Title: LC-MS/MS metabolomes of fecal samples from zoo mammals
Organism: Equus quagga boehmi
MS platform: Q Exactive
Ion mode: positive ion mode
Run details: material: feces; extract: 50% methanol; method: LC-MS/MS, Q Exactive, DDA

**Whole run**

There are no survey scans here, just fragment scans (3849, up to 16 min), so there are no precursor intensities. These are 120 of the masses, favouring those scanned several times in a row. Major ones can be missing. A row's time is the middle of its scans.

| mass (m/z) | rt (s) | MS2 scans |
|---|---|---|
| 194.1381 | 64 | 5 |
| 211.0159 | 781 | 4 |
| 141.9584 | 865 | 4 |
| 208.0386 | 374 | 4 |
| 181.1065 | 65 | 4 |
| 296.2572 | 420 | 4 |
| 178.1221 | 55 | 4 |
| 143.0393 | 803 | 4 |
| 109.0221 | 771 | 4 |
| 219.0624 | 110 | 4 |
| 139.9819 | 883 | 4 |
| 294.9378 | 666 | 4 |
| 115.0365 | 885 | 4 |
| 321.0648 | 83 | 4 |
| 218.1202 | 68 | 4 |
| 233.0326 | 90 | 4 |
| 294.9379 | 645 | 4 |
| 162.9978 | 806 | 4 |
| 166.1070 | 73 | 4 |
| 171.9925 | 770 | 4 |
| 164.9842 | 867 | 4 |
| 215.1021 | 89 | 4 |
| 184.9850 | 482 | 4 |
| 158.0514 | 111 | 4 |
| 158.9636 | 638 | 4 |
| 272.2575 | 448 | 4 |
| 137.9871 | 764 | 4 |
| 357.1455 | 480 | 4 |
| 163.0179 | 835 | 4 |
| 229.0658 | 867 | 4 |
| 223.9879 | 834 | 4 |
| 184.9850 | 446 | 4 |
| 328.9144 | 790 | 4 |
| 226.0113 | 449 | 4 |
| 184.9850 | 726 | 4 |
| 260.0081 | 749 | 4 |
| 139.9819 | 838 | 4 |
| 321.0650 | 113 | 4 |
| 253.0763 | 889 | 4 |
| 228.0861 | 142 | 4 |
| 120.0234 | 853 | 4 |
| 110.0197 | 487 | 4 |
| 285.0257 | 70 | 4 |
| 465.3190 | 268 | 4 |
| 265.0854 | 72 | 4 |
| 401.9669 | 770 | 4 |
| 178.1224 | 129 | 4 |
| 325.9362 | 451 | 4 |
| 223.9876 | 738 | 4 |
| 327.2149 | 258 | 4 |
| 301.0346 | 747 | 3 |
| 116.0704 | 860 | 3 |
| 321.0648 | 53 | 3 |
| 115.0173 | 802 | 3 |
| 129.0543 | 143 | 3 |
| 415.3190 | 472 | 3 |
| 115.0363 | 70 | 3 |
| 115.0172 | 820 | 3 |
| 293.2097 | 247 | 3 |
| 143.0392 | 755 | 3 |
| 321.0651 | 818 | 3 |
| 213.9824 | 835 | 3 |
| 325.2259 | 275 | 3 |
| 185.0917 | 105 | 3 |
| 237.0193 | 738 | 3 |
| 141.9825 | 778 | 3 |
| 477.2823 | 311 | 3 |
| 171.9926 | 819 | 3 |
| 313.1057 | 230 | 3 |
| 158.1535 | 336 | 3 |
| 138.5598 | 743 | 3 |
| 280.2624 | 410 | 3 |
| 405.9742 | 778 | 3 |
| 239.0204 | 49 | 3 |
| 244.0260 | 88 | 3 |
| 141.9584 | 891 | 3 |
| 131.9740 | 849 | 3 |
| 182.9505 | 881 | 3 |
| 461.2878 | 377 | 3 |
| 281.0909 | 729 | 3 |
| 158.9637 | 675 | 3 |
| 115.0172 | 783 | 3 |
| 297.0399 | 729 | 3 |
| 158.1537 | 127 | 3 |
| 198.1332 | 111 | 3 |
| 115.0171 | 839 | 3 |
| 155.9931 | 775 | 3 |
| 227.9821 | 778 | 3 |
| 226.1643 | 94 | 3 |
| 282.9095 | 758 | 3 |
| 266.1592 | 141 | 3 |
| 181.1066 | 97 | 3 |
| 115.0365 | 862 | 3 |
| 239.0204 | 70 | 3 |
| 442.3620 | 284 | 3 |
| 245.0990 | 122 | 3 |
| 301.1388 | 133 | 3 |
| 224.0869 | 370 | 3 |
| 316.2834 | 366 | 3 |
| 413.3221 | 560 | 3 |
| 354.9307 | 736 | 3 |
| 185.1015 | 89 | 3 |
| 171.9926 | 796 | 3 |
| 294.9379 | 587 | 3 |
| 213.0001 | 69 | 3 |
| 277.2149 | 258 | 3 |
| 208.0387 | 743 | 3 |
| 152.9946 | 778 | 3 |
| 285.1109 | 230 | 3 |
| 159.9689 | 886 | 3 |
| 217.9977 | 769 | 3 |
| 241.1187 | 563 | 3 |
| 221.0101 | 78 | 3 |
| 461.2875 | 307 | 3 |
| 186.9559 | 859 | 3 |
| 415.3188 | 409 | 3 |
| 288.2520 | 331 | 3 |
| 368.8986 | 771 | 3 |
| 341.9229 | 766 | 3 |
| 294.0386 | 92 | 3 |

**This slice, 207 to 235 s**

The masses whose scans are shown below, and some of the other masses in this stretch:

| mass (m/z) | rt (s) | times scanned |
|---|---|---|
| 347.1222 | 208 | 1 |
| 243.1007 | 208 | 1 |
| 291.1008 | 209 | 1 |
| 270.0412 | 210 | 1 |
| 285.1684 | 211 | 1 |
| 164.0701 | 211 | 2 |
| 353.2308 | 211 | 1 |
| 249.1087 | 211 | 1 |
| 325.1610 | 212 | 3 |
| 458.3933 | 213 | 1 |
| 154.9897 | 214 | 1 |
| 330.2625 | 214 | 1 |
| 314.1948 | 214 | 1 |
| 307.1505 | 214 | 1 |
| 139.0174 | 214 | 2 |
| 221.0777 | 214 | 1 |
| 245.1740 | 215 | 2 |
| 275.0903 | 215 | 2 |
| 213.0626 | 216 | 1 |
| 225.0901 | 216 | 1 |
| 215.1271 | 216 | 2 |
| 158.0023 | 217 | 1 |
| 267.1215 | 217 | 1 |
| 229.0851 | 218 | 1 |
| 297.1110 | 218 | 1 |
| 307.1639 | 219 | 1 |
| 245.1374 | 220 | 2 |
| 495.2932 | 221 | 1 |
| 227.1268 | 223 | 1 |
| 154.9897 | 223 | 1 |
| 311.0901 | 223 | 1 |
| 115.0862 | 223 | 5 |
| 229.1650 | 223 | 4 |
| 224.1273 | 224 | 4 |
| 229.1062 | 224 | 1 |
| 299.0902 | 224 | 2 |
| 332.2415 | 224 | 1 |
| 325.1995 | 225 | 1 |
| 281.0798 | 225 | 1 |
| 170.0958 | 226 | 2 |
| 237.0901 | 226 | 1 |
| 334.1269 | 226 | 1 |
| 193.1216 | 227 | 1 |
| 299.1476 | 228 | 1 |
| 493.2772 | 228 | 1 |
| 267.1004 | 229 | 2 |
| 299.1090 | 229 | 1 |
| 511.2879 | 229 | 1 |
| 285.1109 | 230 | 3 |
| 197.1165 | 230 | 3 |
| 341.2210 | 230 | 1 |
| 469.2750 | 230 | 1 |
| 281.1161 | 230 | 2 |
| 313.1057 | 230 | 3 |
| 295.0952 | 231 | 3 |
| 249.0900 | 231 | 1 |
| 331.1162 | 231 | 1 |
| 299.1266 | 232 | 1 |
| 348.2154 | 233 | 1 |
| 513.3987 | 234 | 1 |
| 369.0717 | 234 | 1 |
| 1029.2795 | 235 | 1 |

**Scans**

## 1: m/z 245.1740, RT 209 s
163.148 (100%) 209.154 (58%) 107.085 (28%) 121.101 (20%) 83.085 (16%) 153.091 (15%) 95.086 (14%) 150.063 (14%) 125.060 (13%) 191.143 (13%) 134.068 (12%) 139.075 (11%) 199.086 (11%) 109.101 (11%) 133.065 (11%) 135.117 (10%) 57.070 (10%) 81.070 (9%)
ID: Ion C13H25O4+, likely [M+H]+ of C13H24O4; structure open. Confidence 0.96.
Peak assignments:
- 57.070: C4H9+
- 81.070: C6H9+
- 83.085: C6H11+
- 95.086: C7H11+
- 107.085: C8H11+
- 109.101: C8H13+
- 121.101: C9H13+
- 125.060: C7H9O2+
- 133.065: C9H9O+
- 135.117: C10H15+
- 163.148: C12H19+
- 191.143: C13H19O+ loss of 3 H2O
- 209.154: C13H21O2+ loss of 2 H2O

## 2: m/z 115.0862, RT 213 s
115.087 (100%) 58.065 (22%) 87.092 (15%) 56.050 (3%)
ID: Tentatively 1,3-Dimethyl-2-imidazolidinone, CN1CCN(C)C1=O (C5H10N2O, [M+H]+). Confidence 0.68.
Chance of each structure for C5H10N2O [M+H]+:
- 1,3-Dimethyl-2-imidazolidinone, CN1CCN(C)C1=O 0.68
- 1-methylpiperazin-2-one, CN1CCNCC1=O 0.07
- not listed 0.25
Peak assignments:
- 56.050: C3H6N+ loss of C2H5NO
- 58.065: C3H8N+ loss of C2H3NO
- 87.092: C4H11N2+ loss of CO
- 115.087: C5H11N2O+ (precursor)

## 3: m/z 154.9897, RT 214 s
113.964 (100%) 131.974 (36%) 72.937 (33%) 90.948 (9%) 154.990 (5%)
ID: Reads as inorganic or metal-containing ion. Confidence 0.80.

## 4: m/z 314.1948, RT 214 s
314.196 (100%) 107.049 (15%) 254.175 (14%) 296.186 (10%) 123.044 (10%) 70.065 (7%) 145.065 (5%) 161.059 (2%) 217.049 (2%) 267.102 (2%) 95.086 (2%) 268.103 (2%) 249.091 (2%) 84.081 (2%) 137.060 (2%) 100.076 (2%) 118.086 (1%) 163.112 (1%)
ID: Ion C16H28NO5+, likely [M+H]+ of C16H27NO5; structure open. Confidence 0.71.
Peak assignments:
- 70.065: C4H8N+
- 84.081: C5H10N+
- 95.086: C7H11+
- 100.076: C5H10NO+
- 107.049: C7H7O+
- 118.086: C5H12NO2+
- 123.044: C7H7O2+
- 137.060: C8H9O2+
- 145.065: C10H9O+
- 161.059: C10H9O2+
- 163.112: C11H15O+
- 254.175: C14H24NO3+ loss of C2H4O2
- 296.186: C16H26NO4+ loss of H2O
- 314.196: C16H28NO5+ (precursor)

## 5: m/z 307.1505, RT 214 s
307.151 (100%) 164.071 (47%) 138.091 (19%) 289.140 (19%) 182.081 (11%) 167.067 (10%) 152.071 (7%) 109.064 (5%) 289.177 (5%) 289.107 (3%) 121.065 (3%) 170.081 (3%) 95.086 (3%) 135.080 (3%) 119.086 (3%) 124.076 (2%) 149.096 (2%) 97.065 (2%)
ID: Ion formula C15H24NaO5+; adduct and structure open. This ion alone may not settle the call.

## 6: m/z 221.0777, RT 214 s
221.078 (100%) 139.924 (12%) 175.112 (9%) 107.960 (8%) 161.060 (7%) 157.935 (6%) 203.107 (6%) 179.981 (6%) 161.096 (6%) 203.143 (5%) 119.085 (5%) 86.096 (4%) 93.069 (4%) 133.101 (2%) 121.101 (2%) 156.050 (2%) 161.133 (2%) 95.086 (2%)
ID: Fragments with one fitting formula: 121.101 C9H13+, 119.085 C9H11+, 95.086 C7H11+, 93.069 C7H9+.

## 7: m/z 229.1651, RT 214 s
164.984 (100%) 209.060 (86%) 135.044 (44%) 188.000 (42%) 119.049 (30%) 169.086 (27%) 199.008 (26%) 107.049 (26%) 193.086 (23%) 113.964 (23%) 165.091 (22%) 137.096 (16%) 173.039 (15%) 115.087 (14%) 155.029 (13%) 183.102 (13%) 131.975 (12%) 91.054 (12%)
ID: Best ion formula, uncertain: C10H21N4O2+. The call may need more than this one scan. Much of the strong signal is not assigned to this ion.

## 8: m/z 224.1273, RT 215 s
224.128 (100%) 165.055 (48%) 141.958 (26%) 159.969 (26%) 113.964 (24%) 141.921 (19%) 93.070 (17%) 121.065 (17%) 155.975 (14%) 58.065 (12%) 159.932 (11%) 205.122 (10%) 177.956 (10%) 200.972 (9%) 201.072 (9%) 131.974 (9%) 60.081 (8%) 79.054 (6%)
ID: Ion formula C12H18NO3+; adduct and structure open. A better scan would help confirm this.

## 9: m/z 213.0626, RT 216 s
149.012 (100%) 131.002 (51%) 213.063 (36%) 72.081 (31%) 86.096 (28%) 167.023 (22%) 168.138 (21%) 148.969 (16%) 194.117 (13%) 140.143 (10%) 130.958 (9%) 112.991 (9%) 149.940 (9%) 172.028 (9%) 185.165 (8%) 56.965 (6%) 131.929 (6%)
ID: Fragments with one fitting formula: 72.081 C4H10N+.

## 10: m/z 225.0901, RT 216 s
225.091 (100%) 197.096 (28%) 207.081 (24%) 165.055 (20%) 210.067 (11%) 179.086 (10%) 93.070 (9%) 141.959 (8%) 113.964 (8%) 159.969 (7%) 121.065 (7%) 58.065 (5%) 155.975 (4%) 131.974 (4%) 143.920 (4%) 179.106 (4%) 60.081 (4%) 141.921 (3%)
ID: Ion formula C15H13O2+; adduct and structure open. Confidence 0.98.
Peak assignments:
- 93.070: C7H9+
- 121.065: C8H9O+
- 179.086: C14H11+ loss of CH2O2
- 197.096: C14H13O+ loss of CO
- 207.081: C15H11O+ loss of H2O
- 210.067: C14H10O2+•
- 225.091: C15H13O2+ (precursor)

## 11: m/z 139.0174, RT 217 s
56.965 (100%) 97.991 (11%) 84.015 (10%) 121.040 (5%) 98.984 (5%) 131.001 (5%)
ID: Likely calcium adduct ion: CaC4H7N2O+. Confidence 0.92.

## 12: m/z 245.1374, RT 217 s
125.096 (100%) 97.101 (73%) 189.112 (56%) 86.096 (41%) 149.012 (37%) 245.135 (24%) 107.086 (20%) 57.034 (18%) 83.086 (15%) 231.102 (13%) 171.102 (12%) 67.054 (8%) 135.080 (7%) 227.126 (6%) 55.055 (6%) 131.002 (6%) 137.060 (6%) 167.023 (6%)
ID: Losses from the precursor: C6H10O5 to 83.086. Fragments with one fitting formula: 171.102 C9H15O3+, 125.096 C8H13O+, 107.086 C8H11+, 97.101 C7H13+, 86.096 C5H12N+, 83.086 C6H11+, 67.054 C5H7+, 57.034 C3H5O+, 55.055 C4H7+. Possible markers: 86.096 (leucine or isoleucine immonium).

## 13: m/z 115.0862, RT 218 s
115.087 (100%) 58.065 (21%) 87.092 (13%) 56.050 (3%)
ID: Tentatively 1,3-Dimethyl-2-imidazolidinone, CN1CCN(C)C1=O (C5H10N2O, [M+H]+). Confidence 0.68.
Chance of each structure for C5H10N2O [M+H]+:
- 1,3-Dimethyl-2-imidazolidinone, CN1CCN(C)C1=O 0.68
- 1-methylpiperazin-2-one, CN1CCNCC1=O 0.07
- not listed 0.25
Peak assignments:
- 56.050: C3H6N+ loss of C2H5NO
- 58.065: C3H8N+ loss of C2H3NO
- 87.092: C4H11N2+ loss of CO
- 115.087: C5H11N2O+ (precursor)

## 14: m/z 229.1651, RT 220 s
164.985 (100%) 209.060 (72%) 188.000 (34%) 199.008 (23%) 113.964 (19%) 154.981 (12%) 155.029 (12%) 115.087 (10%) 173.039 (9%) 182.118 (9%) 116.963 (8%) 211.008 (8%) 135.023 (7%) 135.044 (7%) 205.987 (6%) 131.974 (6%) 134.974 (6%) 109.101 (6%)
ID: Best ion formula, uncertain: C10H21N4O2+. The call may need more than this one scan. Much of the strong signal is not assigned to this ion.

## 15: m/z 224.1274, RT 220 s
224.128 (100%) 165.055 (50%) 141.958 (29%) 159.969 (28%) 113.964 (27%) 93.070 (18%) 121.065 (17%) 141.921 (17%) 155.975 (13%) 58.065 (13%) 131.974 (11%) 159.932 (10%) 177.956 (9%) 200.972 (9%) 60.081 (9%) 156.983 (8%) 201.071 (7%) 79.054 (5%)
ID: Ion formula C12H18NO3+; adduct and structure open. A better scan would help confirm this.

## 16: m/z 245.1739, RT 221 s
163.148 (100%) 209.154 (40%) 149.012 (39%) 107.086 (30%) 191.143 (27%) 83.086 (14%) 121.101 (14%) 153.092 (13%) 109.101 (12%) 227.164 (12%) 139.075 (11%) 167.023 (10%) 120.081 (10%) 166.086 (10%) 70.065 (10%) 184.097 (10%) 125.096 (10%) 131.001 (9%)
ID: Losses from the precursor: H2O to 227.164, 2 H2O to 209.154, 3 H2O to 191.143. Fragments with one fitting formula: 125.096 C8H13O+, 120.081 C8H10N+, 109.101 C8H13+, 83.086 C6H11+, 70.065 C4H8N+.

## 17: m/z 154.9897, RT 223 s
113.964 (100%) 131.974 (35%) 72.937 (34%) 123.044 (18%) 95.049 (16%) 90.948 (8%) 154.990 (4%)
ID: Reads as inorganic or metal-containing ion. Confidence 0.80.

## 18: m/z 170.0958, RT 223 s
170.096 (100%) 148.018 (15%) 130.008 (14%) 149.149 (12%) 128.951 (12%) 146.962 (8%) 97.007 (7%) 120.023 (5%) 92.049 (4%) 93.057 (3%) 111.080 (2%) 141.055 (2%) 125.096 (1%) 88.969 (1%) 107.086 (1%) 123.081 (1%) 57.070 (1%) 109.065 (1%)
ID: Best ion formula, uncertain: C12H12N+.

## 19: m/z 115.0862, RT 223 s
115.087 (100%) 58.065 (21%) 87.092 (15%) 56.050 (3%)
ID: Tentatively 1,3-Dimethyl-2-imidazolidinone, CN1CCN(C)C1=O (C5H10N2O, [M+H]+). Confidence 0.68.
Chance of each structure for C5H10N2O [M+H]+:
- 1,3-Dimethyl-2-imidazolidinone, CN1CCN(C)C1=O 0.68
- 1-methylpiperazin-2-one, CN1CCNCC1=O 0.07
- not listed 0.25
Peak assignments:
- 56.050: C3H6N+ loss of C2H5NO
- 58.065: C3H8N+ loss of C2H3NO
- 87.092: C4H11N2+ loss of CO
- 115.087: C5H11N2O+ (precursor)

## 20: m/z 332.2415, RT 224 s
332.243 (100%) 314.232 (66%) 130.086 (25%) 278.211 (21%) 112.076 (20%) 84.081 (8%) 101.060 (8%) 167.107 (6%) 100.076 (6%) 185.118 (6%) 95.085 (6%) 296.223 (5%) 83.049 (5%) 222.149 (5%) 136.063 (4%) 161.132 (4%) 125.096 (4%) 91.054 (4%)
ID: Ion C17H34NO5+, likely [M+H]+ of C17H33NO5; structure open. Confidence 0.93.
Peak assignments:
- 83.049: C5H7O+
- 84.081: C5H10N+
- 91.054: C7H7+
- 95.085: C7H11+
- 100.076: C5H10NO+
- 101.060: C5H9O2+
- 112.076: C6H10NO+
- 125.096: C8H13O+
- 130.086: C6H12NO2+
- 161.132: C12H17+
- 167.107: C10H15O2+
- 185.118: C10H17O3+
- 278.211: C17H28NO2+ loss of 3 H2O
- 296.223: C17H30NO3+ loss of 2 H2O
- 314.232: C17H32NO4+ loss of H2O
- 332.243: C17H34NO5+ (precursor)

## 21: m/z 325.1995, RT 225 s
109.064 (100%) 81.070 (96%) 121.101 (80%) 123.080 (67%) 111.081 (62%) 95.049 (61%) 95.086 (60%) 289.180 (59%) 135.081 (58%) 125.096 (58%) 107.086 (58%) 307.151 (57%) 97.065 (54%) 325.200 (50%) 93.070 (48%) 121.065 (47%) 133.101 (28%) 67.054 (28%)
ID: Losses from the precursor: 2 H2O to 289.180. Fragments with one fitting formula: 135.081 C9H11O+, 133.101 C10H13+, 125.096 C8H13O+, 123.080 C8H11O+, 121.101 C9H13+, 121.065 C8H9O+, 111.081 C7H11O+, 107.086 C8H11+, 97.065 C6H9O+, 95.086 C7H11+, 95.049 C6H7O+, 93.070 C7H9+, 81.070 C6H9+, 67.054 C5H7+.

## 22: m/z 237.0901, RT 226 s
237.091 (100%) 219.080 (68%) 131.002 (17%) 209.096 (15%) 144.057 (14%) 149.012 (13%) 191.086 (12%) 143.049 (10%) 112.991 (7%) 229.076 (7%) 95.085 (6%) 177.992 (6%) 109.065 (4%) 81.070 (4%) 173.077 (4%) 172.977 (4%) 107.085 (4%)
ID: Ion formula C16H13O2+; adduct and structure open. Confidence 0.98.
Peak assignments:
- 143.049: C10H7O+ loss of C6H6O
- 144.057: C10H8O+•
- 191.086: C15H11+ loss of CH2O2
- 209.096: C15H13O+ loss of CO
- 219.080: C16H11O+ loss of H2O
- 237.091: C16H13O2+ (precursor)

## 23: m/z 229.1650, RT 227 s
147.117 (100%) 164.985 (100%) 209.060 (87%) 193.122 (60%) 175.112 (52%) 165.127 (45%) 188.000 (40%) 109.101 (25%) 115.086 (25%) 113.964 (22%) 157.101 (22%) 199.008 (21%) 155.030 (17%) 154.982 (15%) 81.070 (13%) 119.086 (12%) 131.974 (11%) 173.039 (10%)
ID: Ion formula C10H21N4O2+; adduct and structure open. A better scan would help confirm this. Much of the strong signal is not assigned to this ion.

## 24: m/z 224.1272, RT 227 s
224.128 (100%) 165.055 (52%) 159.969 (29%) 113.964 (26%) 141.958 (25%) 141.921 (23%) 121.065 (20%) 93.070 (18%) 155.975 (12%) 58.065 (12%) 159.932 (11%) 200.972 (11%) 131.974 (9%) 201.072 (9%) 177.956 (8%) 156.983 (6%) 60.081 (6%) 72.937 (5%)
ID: Best ion formula, uncertain: C12H18NO3+. This ion alone may not settle the call.

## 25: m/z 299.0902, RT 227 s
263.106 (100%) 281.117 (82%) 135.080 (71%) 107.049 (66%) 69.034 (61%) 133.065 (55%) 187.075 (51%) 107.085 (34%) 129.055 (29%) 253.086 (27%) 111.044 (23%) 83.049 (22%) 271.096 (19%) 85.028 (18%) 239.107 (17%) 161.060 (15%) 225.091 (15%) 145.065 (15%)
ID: Best ion formula, uncertain: C17H15O5+. Confidence 0.69.
Peak assignments:
- 69.034: C4H5O+
- 83.049: C5H7O+
- 85.028: C4H5O2+
- 107.049: C7H7O+
- 111.044: C6H7O2+
- 129.055: C6H9O3+
- 133.065: C9H9O+
- 135.080: C9H11O+
- 145.065: C10H9O+
- 161.060: C10H9O2+
- 187.075: C12H11O2+
- 225.091: C15H13O2+ loss of C2H2O3
- 253.086: C16H13O3+ loss of CH2O2
- 271.096: C16H15O4+ loss of CO

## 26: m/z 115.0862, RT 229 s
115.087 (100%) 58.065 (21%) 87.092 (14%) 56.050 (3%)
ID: Tentatively 1,3-Dimethyl-2-imidazolidinone, CN1CCN(C)C1=O (C5H10N2O, [M+H]+). Confidence 0.68.
Chance of each structure for C5H10N2O [M+H]+:
- 1,3-Dimethyl-2-imidazolidinone, CN1CCN(C)C1=O 0.68
- 1-methylpiperazin-2-one, CN1CCNCC1=O 0.07
- not listed 0.25
Peak assignments:
- 56.050: C3H6N+ loss of C2H5NO
- 58.065: C3H8N+ loss of C2H3NO
- 87.092: C4H11N2+ loss of CO
- 115.087: C5H11N2O+ (precursor)

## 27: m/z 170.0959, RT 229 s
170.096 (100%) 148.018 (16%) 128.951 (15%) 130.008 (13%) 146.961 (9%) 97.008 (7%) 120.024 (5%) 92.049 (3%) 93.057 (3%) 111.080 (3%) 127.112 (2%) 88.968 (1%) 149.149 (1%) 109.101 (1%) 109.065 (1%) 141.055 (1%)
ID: Best ion formula, uncertain: C12H12N+.

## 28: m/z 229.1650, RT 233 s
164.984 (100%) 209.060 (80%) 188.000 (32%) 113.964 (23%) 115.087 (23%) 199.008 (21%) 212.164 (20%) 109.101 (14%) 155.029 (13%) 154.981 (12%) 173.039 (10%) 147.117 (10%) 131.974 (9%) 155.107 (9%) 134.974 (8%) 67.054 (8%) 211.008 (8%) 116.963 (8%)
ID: Ion formula C10H21N4O2+; adduct and structure open. A better scan would help confirm this. Much of the strong signal is not assigned to this ion.

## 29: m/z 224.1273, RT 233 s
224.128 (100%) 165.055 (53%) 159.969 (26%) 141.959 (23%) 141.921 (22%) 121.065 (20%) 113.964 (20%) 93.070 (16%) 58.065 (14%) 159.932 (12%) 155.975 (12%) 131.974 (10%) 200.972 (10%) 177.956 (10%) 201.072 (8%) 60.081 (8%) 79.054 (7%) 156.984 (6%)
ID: Best ion formula, uncertain: C12H18NO3+. This ion alone may not settle the call.

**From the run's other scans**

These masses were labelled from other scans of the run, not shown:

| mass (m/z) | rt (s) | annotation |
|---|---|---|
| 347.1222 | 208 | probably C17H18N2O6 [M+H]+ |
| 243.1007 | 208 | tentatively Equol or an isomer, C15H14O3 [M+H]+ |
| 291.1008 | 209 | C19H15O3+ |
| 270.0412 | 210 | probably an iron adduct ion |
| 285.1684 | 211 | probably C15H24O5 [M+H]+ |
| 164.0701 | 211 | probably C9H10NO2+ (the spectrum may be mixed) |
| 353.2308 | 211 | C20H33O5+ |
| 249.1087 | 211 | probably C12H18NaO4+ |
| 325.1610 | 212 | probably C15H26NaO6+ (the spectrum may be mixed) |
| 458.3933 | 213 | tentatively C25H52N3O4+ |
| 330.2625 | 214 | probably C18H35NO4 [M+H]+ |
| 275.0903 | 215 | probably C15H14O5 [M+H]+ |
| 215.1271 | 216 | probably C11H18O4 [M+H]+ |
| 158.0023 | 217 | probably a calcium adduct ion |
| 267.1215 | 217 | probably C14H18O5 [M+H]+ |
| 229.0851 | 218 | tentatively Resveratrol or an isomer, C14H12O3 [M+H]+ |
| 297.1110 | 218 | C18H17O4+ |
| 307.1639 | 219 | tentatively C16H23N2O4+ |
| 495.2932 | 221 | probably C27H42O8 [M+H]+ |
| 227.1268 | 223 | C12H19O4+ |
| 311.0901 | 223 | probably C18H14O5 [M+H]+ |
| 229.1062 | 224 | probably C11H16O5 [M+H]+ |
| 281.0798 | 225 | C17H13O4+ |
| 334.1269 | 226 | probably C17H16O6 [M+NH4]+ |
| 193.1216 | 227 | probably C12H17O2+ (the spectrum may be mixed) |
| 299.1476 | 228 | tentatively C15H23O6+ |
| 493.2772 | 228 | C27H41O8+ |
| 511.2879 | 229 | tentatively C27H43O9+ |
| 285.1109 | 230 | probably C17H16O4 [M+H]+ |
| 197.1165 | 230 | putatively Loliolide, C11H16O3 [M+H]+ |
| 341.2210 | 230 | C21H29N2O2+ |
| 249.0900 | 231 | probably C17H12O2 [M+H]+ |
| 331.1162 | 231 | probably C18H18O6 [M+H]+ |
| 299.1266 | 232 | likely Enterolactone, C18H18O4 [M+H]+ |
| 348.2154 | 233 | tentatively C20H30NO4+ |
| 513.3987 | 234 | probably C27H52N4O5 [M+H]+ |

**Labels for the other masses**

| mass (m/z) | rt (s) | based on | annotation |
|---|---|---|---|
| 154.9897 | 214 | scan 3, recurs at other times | probably an inorganic or metal-containing ion (perhaps background, or a peak's tail) |
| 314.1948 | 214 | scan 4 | probably C16H27NO5 [M+H]+ |
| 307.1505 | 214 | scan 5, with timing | probably [M+Na]+ of the molecule that gives 285.1684 (C15H24O5) |
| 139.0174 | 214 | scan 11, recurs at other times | probably a calcium adduct ion (perhaps background, or a peak's tail) |
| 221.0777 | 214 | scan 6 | no label |
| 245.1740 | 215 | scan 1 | probably C13H24O4 [M+H]+ |
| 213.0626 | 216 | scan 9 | no label |
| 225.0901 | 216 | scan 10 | C15H13O2+ |
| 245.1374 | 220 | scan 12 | no label |
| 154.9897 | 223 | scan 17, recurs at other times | probably an inorganic or metal-containing ion (perhaps background, or a peak's tail) |
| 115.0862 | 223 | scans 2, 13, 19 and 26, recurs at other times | tentatively 1,3-Dimethyl-2-imidazolidinone, C5H10N2O [M+H]+ (perhaps background, or a peak's tail) |
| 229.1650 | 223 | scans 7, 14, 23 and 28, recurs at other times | tentatively C10H21N4O2+ (the spectrum may be mixed) (perhaps background, or a peak's tail) |
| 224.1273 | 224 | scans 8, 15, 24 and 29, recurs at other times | probably C12H18NO3+ (perhaps background, or a peak's tail) |
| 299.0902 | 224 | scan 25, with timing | probably [M+H-H2O]+ of the molecule that gives 334.1269 (C17H16O6) |
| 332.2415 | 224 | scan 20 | probably C17H33NO5 [M+H]+ |
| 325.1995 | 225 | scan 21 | no label |
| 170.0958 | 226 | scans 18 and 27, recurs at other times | tentatively C12H12N+ (perhaps background, or a peak's tail) |
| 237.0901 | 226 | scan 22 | C16H13O2+ |
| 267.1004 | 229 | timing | probably [M+H-H2O]+ of the molecule that gives 285.1109 (C17H16O4) |
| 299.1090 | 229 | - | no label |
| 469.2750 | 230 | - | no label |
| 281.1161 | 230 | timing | probably [M+H-H2O]+ of the molecule that gives 299.1266 (likely Enterolactone) |
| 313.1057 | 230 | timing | probably [M+H-H2O]+ of the molecule that gives 331.1162 (C18H18O6) |
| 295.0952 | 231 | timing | probably [M+H-2H2O]+ of the molecule that gives 331.1162 (C18H18O6) |
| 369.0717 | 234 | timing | probably [M+K]+ of the molecule that gives 331.1162 (C18H18O6) |
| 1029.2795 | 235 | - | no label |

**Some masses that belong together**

- At 211 s, 2 masses probably come from one molecule, C15H24O5: 285.1684 [M+H]+ and 307.1505 [M+Na]+.
- At 226 s, 2 masses probably come from one molecule, C17H16O6: 334.1269 [M+NH4]+ and 299.0902 [M+H-H2O]+.
- At 230 s, 2 masses probably come from one molecule, C17H16O4: 285.1109 [M+H]+ and 267.1004 [M+H-H2O]+.
- At 231 s, 4 masses probably come from one molecule, C18H18O6: 331.1162 [M+H]+, 369.0717 [M+K]+, 313.1057 [M+H-H2O]+ and 295.0952 [M+H-2H2O]+.
- At 232 s, 2 masses probably come from one molecule, likely Enterolactone (C18H18O4): 299.1266 [M+H]+ and 281.1161 [M+H-H2O]+.